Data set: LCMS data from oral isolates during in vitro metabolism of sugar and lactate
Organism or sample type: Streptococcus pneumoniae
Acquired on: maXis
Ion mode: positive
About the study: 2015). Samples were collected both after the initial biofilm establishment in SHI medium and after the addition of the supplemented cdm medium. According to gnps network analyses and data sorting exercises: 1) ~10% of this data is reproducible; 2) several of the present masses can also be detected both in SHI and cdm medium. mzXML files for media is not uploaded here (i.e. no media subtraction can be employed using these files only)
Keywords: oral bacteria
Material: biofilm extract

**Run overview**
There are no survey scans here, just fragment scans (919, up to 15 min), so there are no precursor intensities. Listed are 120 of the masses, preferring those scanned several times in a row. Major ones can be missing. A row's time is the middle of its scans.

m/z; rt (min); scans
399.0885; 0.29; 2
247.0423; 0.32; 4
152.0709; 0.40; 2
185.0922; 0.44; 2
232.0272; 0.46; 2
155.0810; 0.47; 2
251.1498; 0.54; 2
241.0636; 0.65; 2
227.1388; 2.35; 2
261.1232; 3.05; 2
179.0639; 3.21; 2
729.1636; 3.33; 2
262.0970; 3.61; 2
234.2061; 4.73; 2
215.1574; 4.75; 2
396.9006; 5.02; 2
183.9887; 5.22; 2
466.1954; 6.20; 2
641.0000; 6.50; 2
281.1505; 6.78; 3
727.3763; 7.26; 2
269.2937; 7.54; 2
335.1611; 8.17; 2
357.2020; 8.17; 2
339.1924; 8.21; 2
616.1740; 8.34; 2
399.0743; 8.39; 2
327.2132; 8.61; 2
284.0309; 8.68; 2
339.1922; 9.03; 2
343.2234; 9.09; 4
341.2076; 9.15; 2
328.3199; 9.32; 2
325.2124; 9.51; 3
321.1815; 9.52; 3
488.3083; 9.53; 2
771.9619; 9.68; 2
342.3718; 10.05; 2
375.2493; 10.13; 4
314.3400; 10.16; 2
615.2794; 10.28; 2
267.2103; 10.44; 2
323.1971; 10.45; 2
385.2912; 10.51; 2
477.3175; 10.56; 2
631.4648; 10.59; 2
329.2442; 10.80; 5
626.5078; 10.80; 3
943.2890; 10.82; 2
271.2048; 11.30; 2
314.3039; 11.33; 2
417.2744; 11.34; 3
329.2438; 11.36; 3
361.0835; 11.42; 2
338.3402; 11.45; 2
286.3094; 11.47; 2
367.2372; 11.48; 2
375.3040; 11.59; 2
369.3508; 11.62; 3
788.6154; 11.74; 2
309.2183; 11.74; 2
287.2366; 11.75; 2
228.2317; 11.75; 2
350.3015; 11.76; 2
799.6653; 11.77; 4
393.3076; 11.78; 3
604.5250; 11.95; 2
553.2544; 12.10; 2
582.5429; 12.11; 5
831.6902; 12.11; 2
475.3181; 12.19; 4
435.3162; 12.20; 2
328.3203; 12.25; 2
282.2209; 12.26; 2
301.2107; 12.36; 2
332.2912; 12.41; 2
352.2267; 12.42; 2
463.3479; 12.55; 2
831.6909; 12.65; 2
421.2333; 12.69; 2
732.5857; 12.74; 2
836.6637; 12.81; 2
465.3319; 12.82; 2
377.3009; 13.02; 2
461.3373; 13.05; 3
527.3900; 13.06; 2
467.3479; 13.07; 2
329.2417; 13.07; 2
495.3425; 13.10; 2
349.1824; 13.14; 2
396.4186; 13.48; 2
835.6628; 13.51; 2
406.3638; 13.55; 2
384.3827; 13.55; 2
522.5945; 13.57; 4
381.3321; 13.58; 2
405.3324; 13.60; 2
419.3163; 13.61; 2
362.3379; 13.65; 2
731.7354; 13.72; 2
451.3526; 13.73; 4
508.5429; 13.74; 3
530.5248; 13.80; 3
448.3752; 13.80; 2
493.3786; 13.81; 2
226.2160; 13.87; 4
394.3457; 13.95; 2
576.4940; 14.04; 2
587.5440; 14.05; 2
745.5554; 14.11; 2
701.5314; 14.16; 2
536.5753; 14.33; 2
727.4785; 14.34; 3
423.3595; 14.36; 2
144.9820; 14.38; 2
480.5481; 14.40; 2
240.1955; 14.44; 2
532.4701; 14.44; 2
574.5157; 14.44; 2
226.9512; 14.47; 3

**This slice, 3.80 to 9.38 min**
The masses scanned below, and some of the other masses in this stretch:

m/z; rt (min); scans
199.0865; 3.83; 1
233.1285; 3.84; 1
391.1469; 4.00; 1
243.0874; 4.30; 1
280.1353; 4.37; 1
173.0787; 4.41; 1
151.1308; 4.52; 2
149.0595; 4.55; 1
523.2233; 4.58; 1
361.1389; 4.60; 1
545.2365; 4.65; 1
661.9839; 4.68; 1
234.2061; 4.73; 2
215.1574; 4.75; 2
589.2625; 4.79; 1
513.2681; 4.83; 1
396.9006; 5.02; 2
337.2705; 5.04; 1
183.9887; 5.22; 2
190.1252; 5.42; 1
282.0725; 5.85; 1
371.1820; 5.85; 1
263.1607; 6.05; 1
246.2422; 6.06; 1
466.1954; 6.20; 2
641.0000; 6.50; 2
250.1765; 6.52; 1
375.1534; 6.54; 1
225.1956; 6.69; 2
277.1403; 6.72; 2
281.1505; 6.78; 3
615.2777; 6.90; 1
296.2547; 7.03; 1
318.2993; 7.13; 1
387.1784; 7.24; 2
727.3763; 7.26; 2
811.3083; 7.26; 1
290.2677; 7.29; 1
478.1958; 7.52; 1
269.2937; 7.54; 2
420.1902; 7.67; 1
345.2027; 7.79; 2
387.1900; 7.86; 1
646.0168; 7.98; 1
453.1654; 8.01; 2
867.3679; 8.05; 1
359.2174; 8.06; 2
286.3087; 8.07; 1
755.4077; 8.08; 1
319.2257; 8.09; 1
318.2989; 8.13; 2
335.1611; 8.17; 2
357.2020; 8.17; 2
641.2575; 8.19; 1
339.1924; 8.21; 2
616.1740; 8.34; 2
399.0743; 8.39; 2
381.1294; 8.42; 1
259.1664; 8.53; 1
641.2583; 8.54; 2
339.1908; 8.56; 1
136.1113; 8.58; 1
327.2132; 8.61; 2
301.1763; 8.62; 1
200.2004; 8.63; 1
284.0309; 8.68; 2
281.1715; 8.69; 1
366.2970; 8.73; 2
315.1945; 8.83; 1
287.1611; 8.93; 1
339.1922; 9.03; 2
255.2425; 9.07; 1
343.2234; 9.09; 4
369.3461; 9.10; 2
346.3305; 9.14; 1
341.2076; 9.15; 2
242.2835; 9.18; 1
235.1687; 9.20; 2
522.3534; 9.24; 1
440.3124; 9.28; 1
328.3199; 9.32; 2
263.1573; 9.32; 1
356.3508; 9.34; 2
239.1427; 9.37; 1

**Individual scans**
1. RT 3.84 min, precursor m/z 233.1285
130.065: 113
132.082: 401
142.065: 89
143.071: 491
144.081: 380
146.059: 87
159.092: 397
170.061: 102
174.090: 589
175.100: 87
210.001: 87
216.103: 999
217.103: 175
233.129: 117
Formula C13H16N2O2, ion [M+H]+. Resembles Tryptophan ethyl ester (CCOC(=O)C(N)Cc1c[nH]c2ccccc12) but not peak for peak; possibly an isomer.
Assigned peaks: 233.129 = C13H17N2O2+ (precursor) | 216.103 = C13H14NO2+ (NH3 lost) | 174.090 = C11H12NO+ (C2H5NO lost) | 170.061 = C11H8NO+ | 159.092 = C10H11N2+ (C3H6O2 lost) | 146.059 = C9H8NO+ (C4H9NO lost) | 144.081 = C10H10N+ (C3H7NO2 lost) | 142.065 = C10H8N+ (C3H9NO2 lost) | 132.082 = C9H10N+ (C4H7NO2 lost) | 130.065 = C9H8N+ (C4H9NO2 lost)

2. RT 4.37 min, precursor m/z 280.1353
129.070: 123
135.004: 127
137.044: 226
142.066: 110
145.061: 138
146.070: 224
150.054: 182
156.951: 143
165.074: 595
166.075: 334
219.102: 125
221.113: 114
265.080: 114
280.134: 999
Ion formula probably C15H22NO2S+. This scan alone may not settle the call.

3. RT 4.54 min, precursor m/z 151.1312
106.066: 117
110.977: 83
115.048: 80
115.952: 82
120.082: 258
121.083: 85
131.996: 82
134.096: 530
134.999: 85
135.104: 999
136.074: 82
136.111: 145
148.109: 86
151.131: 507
Ion formula probably C10H16N+. What was isolated is the M+1 isotope of that ion.

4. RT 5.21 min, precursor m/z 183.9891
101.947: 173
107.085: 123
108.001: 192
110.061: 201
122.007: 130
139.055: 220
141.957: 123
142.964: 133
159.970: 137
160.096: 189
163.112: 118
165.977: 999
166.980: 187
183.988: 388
Ion formula probably C7H6NOS2+. Some main peaks are unassigned, so the spectrum may be mixed.

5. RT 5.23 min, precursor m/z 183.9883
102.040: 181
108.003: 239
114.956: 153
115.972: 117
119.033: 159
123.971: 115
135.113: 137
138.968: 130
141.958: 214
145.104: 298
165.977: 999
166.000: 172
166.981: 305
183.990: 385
Ion formula probably C7H6NOS2+. This spectrum alone may not be enough to confirm it. Some main peaks are unassigned, so the spectrum may be mixed.

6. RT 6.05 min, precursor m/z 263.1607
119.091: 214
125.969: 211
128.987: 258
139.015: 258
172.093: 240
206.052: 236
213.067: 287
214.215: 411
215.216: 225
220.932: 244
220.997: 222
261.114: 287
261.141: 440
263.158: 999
Unknown.

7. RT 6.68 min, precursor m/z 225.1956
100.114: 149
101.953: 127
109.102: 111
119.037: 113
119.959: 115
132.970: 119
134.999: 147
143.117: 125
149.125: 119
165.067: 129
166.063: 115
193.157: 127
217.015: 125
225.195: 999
Tentatively Dicyclohexylurea, O=C(NC1CCCCC1)NC1CCCCC1 (C13H24N2O, [M+H]+).

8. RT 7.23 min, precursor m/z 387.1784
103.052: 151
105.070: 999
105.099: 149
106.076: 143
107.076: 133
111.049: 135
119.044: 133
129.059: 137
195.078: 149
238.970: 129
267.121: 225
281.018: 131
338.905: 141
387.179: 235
Ion formula probably C22H27O6+. This scan alone may not settle the call. Some main peaks are unassigned, so the spectrum may be mixed.

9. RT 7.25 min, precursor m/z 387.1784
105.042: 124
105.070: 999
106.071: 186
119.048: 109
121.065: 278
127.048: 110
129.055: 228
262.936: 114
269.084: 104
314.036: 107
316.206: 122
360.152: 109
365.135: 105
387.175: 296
Ion formula probably C22H27O6+.
Candidates for C22H26O6 [M+H]+, with the chance of each: Cc1ccc(C2OC3COC(c4ccc(C)cc4)OC3C(C(O)CO)O2)cc1 0.38 | something else 0.62
Assigned peaks: 387.175 = C22H27O6+ (precursor) | 129.055 = C6H9O3+ | 121.065 = C8H9O+ | 119.048 = C8H7O+ | 105.070 = C8H9+

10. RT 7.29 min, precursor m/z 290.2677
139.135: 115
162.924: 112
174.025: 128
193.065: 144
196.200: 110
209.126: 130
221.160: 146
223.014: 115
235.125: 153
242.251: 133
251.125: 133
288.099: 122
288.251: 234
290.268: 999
Ion formula probably C16H36NO3+. This scan alone may not settle the call.

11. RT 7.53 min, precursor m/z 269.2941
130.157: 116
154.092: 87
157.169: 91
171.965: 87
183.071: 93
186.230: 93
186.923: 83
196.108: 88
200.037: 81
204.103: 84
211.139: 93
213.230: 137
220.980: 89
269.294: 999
Mass differences fit C4H8 to 213.230. Fragments with one fitting formula: 157.169 C9H21N2+, 130.157 C8H20N+.

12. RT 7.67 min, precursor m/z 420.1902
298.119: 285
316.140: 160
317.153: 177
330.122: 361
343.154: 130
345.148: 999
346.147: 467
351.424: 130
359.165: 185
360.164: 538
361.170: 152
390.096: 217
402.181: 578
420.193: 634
Ranked ion formulas (unconfirmed): C22H28F2N3OS+ 0.85. Top candidate: [M+H]+ of C22H27F2N3OS. Assuming C22H28F2N3OS+: peaks explained: 402.181 C22H26F2N3S+, 346.147 C20H22F2NS+, 345.148 C21H23F2S+, 343.154 C21H24FOS+, 298.119 C14H18F2N3S+.

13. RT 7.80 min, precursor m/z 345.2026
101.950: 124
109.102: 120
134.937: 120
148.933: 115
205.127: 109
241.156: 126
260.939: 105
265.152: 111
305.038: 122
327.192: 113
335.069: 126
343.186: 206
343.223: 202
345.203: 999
Mass differences fit H2O to 327.192. Fragments with one fitting formula: 109.102 C8H13+.

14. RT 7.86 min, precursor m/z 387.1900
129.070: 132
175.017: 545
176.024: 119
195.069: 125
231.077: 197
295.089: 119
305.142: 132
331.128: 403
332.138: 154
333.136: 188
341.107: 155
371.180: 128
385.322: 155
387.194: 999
Ion formula probably C21H27N2O5+. This scan alone may not settle the call.
Candidates for C21H26N2O5 [M+H]+, with the chance of each: C#CCCCCC(=O)NC(=O)CC(NC(=O)CCc1ccc(C)cc1)C(=O)O 0.25 | something else 0.75
Assigned peaks: 387.194 = C21H27N2O5+ (precursor) | 331.128 = C17H19N2O5+ (C4H8 lost) | 231.077 = C12H11N2O3+ (C9H16O2 lost) | 129.070 = C10H9+

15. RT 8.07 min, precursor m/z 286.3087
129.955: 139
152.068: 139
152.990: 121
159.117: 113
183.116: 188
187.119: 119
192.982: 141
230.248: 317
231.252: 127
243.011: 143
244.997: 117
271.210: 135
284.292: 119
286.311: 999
Ion formula probably C18H40NO+. This scan alone may not settle the call. Some main peaks are unassigned, so the spectrum may be mixed.

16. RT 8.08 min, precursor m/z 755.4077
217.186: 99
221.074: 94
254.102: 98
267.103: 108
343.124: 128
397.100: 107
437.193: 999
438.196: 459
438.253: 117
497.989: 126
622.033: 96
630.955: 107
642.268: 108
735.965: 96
Unknown.

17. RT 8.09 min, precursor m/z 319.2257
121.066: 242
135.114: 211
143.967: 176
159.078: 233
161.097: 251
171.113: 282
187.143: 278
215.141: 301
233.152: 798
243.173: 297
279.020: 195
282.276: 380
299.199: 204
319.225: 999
The ion is C20H31O3+. This scan alone may not settle the call.

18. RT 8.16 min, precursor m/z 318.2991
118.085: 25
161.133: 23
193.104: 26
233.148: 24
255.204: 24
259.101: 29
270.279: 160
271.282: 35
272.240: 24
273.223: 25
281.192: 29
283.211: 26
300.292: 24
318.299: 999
Ion formula probably C18H40NO3+. This scan alone may not settle the call.

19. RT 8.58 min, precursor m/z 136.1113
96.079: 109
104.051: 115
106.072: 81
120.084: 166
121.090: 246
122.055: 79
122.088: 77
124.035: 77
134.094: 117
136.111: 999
Ion formula probably C9H14N+.

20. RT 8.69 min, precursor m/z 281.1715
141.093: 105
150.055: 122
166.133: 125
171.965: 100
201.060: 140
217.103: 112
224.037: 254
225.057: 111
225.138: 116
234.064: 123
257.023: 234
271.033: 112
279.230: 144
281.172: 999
Fragments with one fitting formula: 141.093 C8H13O2+.

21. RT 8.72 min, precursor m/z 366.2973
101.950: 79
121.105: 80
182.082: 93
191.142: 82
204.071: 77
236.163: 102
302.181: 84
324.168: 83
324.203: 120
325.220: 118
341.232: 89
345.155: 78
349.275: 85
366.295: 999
The ion is C20H41NNaO3+. Another ion of the same compound would help confirm this.

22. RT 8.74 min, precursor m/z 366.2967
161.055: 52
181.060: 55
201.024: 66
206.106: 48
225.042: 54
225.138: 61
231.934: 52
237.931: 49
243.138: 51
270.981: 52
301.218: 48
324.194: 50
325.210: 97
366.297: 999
Ion formula probably C20H41NNaO3+. Another ion of the same compound would help confirm this.

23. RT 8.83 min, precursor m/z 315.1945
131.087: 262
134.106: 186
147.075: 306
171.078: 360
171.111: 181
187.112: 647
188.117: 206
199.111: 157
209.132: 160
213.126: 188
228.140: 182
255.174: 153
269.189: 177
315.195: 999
C20H27O3+; most likely C20H26O3 as [M+H]+. No structure assigned.

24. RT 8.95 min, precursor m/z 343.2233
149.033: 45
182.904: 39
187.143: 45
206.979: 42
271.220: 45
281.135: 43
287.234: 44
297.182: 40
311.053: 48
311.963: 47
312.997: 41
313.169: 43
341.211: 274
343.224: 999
Ion formula probably C20H32NaO3+. Another ion of the same compound would help confirm this.

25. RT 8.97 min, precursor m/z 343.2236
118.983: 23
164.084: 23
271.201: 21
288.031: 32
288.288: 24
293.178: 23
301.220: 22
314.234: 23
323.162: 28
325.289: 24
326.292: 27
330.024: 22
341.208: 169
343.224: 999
Ion formula probably C20H32NaO3+. Another ion of the same compound would help confirm this.

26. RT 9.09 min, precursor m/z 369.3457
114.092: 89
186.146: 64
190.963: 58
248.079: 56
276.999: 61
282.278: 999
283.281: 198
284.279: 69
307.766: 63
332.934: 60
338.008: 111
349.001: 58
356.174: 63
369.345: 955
Ion formula probably C22H45N2O2+. This scan alone may not settle the call.
Assigned peaks: 369.345 = C22H45N2O2+ (precursor) | 282.278 = C18H36NO+ (C4H9NO lost) | 114.092 = C6H12NO+

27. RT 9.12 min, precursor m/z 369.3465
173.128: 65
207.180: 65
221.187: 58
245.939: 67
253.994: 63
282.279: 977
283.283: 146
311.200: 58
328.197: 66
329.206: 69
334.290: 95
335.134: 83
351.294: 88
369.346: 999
Ion formula probably C22H45N2O2+. This scan alone may not settle the call.
Assigned peaks: 369.346 = C22H45N2O2+ (precursor) | 282.279 = C18H36NO+ (C4H9NO lost) | 173.128 = C8H17N2O2+ (C14H28 lost)

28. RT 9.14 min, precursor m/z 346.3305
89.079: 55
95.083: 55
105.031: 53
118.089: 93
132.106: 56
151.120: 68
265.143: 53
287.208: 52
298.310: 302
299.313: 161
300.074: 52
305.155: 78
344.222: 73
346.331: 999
Ion formula probably C20H44NO3+. This scan alone may not settle the call.

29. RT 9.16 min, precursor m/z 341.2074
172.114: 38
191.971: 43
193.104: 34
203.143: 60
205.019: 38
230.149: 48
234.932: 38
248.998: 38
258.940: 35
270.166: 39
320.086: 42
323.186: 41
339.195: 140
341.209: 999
Ion formula probably C20H30NaO3+. Another ion of the same compound would help confirm this.

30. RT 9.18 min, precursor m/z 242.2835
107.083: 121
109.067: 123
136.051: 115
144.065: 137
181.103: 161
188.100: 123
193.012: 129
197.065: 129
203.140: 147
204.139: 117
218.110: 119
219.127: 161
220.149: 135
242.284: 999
Ion formula probably C16H36N+. This scan alone may not settle the call. Some main peaks are unassigned, so the spectrum may be mixed.

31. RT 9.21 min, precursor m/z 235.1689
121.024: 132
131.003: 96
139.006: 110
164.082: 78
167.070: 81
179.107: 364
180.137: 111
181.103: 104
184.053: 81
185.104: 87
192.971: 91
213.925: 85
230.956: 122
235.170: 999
Ion formula probably C15H23O2+. This scan alone may not settle the call.

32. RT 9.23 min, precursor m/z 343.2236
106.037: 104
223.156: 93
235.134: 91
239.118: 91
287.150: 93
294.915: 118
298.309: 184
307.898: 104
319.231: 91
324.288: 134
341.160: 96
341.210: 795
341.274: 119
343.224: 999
Ion formula probably C20H32NaO3+. This scan alone may not settle the call.

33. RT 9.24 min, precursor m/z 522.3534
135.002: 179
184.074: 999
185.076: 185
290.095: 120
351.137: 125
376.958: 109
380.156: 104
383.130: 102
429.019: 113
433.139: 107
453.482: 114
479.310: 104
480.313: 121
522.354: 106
Ion formula probably C26H53NO7P+. This scan alone may not settle the call.

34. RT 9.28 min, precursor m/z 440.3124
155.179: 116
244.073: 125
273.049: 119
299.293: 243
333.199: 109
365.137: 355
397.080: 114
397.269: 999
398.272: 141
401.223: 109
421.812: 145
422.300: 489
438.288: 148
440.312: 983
Mass differences fit H2O to 422.300, C2H8NO4P to 299.293. Fragments with one fitting formula: 155.179 C11H23+.

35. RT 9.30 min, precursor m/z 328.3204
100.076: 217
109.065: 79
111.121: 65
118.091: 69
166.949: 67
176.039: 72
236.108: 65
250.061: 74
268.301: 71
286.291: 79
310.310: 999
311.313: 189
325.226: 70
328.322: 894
C20H42NO2+; most likely C20H41NO2 as [M+H]+. No structure assigned.
Assigned peaks: 328.322 = C20H42NO2+ (precursor) | 310.310 = C20H40NO+ (H2O lost) | 268.301 = C18H38N+ (C2H4O2 lost) | 109.065 = C7H9O+ | 100.076 = C5H10NO+

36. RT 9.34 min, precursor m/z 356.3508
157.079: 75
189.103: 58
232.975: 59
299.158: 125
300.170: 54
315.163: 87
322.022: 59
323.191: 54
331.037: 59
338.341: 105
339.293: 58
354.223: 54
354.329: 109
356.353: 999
Ion formula probably C22H46NO2+. This scan alone may not settle the call.

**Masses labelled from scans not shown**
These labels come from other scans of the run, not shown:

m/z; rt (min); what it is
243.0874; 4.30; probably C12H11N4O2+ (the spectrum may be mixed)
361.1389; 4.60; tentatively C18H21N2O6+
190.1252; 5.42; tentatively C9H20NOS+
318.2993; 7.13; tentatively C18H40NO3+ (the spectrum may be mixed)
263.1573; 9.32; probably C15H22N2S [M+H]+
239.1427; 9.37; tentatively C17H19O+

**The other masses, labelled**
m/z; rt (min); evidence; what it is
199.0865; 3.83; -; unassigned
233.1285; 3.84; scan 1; tentatively Tryptophan ethyl ester or an isomer, C13H16N2O2 [M+H]+
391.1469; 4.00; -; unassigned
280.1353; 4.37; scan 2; tentatively C15H22NO2S+
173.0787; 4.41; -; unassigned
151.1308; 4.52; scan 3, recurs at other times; perhaps an isotope peak of C10H16N+ (perhaps background, or a peak's tail)
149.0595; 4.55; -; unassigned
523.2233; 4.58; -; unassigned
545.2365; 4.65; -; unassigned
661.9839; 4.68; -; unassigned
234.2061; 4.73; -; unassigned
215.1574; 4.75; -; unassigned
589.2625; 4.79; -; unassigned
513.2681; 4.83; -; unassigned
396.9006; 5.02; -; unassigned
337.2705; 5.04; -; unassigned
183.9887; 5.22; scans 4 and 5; tentatively C7H6NOS2+ (the spectrum may be mixed)
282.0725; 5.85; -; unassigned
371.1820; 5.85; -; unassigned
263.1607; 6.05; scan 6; unassigned
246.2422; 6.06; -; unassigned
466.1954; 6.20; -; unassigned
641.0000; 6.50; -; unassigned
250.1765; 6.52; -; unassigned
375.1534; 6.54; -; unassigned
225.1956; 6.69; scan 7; tentatively Dicyclohexylurea, C13H24N2O [M+H]+, usually a lab contaminant
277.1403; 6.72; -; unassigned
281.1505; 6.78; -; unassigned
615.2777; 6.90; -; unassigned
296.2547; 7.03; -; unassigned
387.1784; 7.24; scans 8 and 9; tentatively C22H27O6+ (the spectrum may be mixed)
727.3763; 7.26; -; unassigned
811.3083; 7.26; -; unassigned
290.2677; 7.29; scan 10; tentatively C16H36NO3+
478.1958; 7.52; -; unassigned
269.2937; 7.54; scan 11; unassigned
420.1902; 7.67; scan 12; unassigned
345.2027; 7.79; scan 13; unassigned
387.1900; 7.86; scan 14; tentatively C21H27N2O5+
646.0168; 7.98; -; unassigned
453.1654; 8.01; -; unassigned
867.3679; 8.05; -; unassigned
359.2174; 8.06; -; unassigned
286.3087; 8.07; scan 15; tentatively C18H40NO+ (the spectrum may be mixed)
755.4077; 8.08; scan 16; unassigned
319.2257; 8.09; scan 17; probably C20H31O3+
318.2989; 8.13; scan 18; tentatively C18H40NO3+
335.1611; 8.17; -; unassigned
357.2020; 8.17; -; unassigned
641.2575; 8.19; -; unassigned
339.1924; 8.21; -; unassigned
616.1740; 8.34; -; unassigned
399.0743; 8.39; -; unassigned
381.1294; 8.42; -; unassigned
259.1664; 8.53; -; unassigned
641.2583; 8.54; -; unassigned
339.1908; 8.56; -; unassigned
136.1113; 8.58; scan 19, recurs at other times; tentatively C9H14N+ (perhaps background, or a peak's tail)
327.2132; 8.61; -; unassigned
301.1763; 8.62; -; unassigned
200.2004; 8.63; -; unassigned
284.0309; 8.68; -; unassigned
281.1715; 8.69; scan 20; unassigned
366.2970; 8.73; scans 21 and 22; probably C20H41NNaO3+
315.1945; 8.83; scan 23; probably C20H26O3 [M+H]+
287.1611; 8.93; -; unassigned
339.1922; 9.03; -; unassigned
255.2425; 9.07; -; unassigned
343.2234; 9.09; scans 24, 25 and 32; tentatively C20H32NaO3+
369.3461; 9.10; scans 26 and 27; tentatively C22H45N2O2+
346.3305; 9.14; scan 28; tentatively C20H44NO3+
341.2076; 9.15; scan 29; tentatively C20H30NaO3+
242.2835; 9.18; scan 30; tentatively C16H36N+ (the spectrum may be mixed)
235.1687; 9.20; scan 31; tentatively C15H23O2+
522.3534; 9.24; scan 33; tentatively C26H53NO7P+
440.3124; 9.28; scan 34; unassigned
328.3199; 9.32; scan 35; probably C20H41NO2 [M+H]+
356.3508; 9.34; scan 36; tentatively C22H46NO2+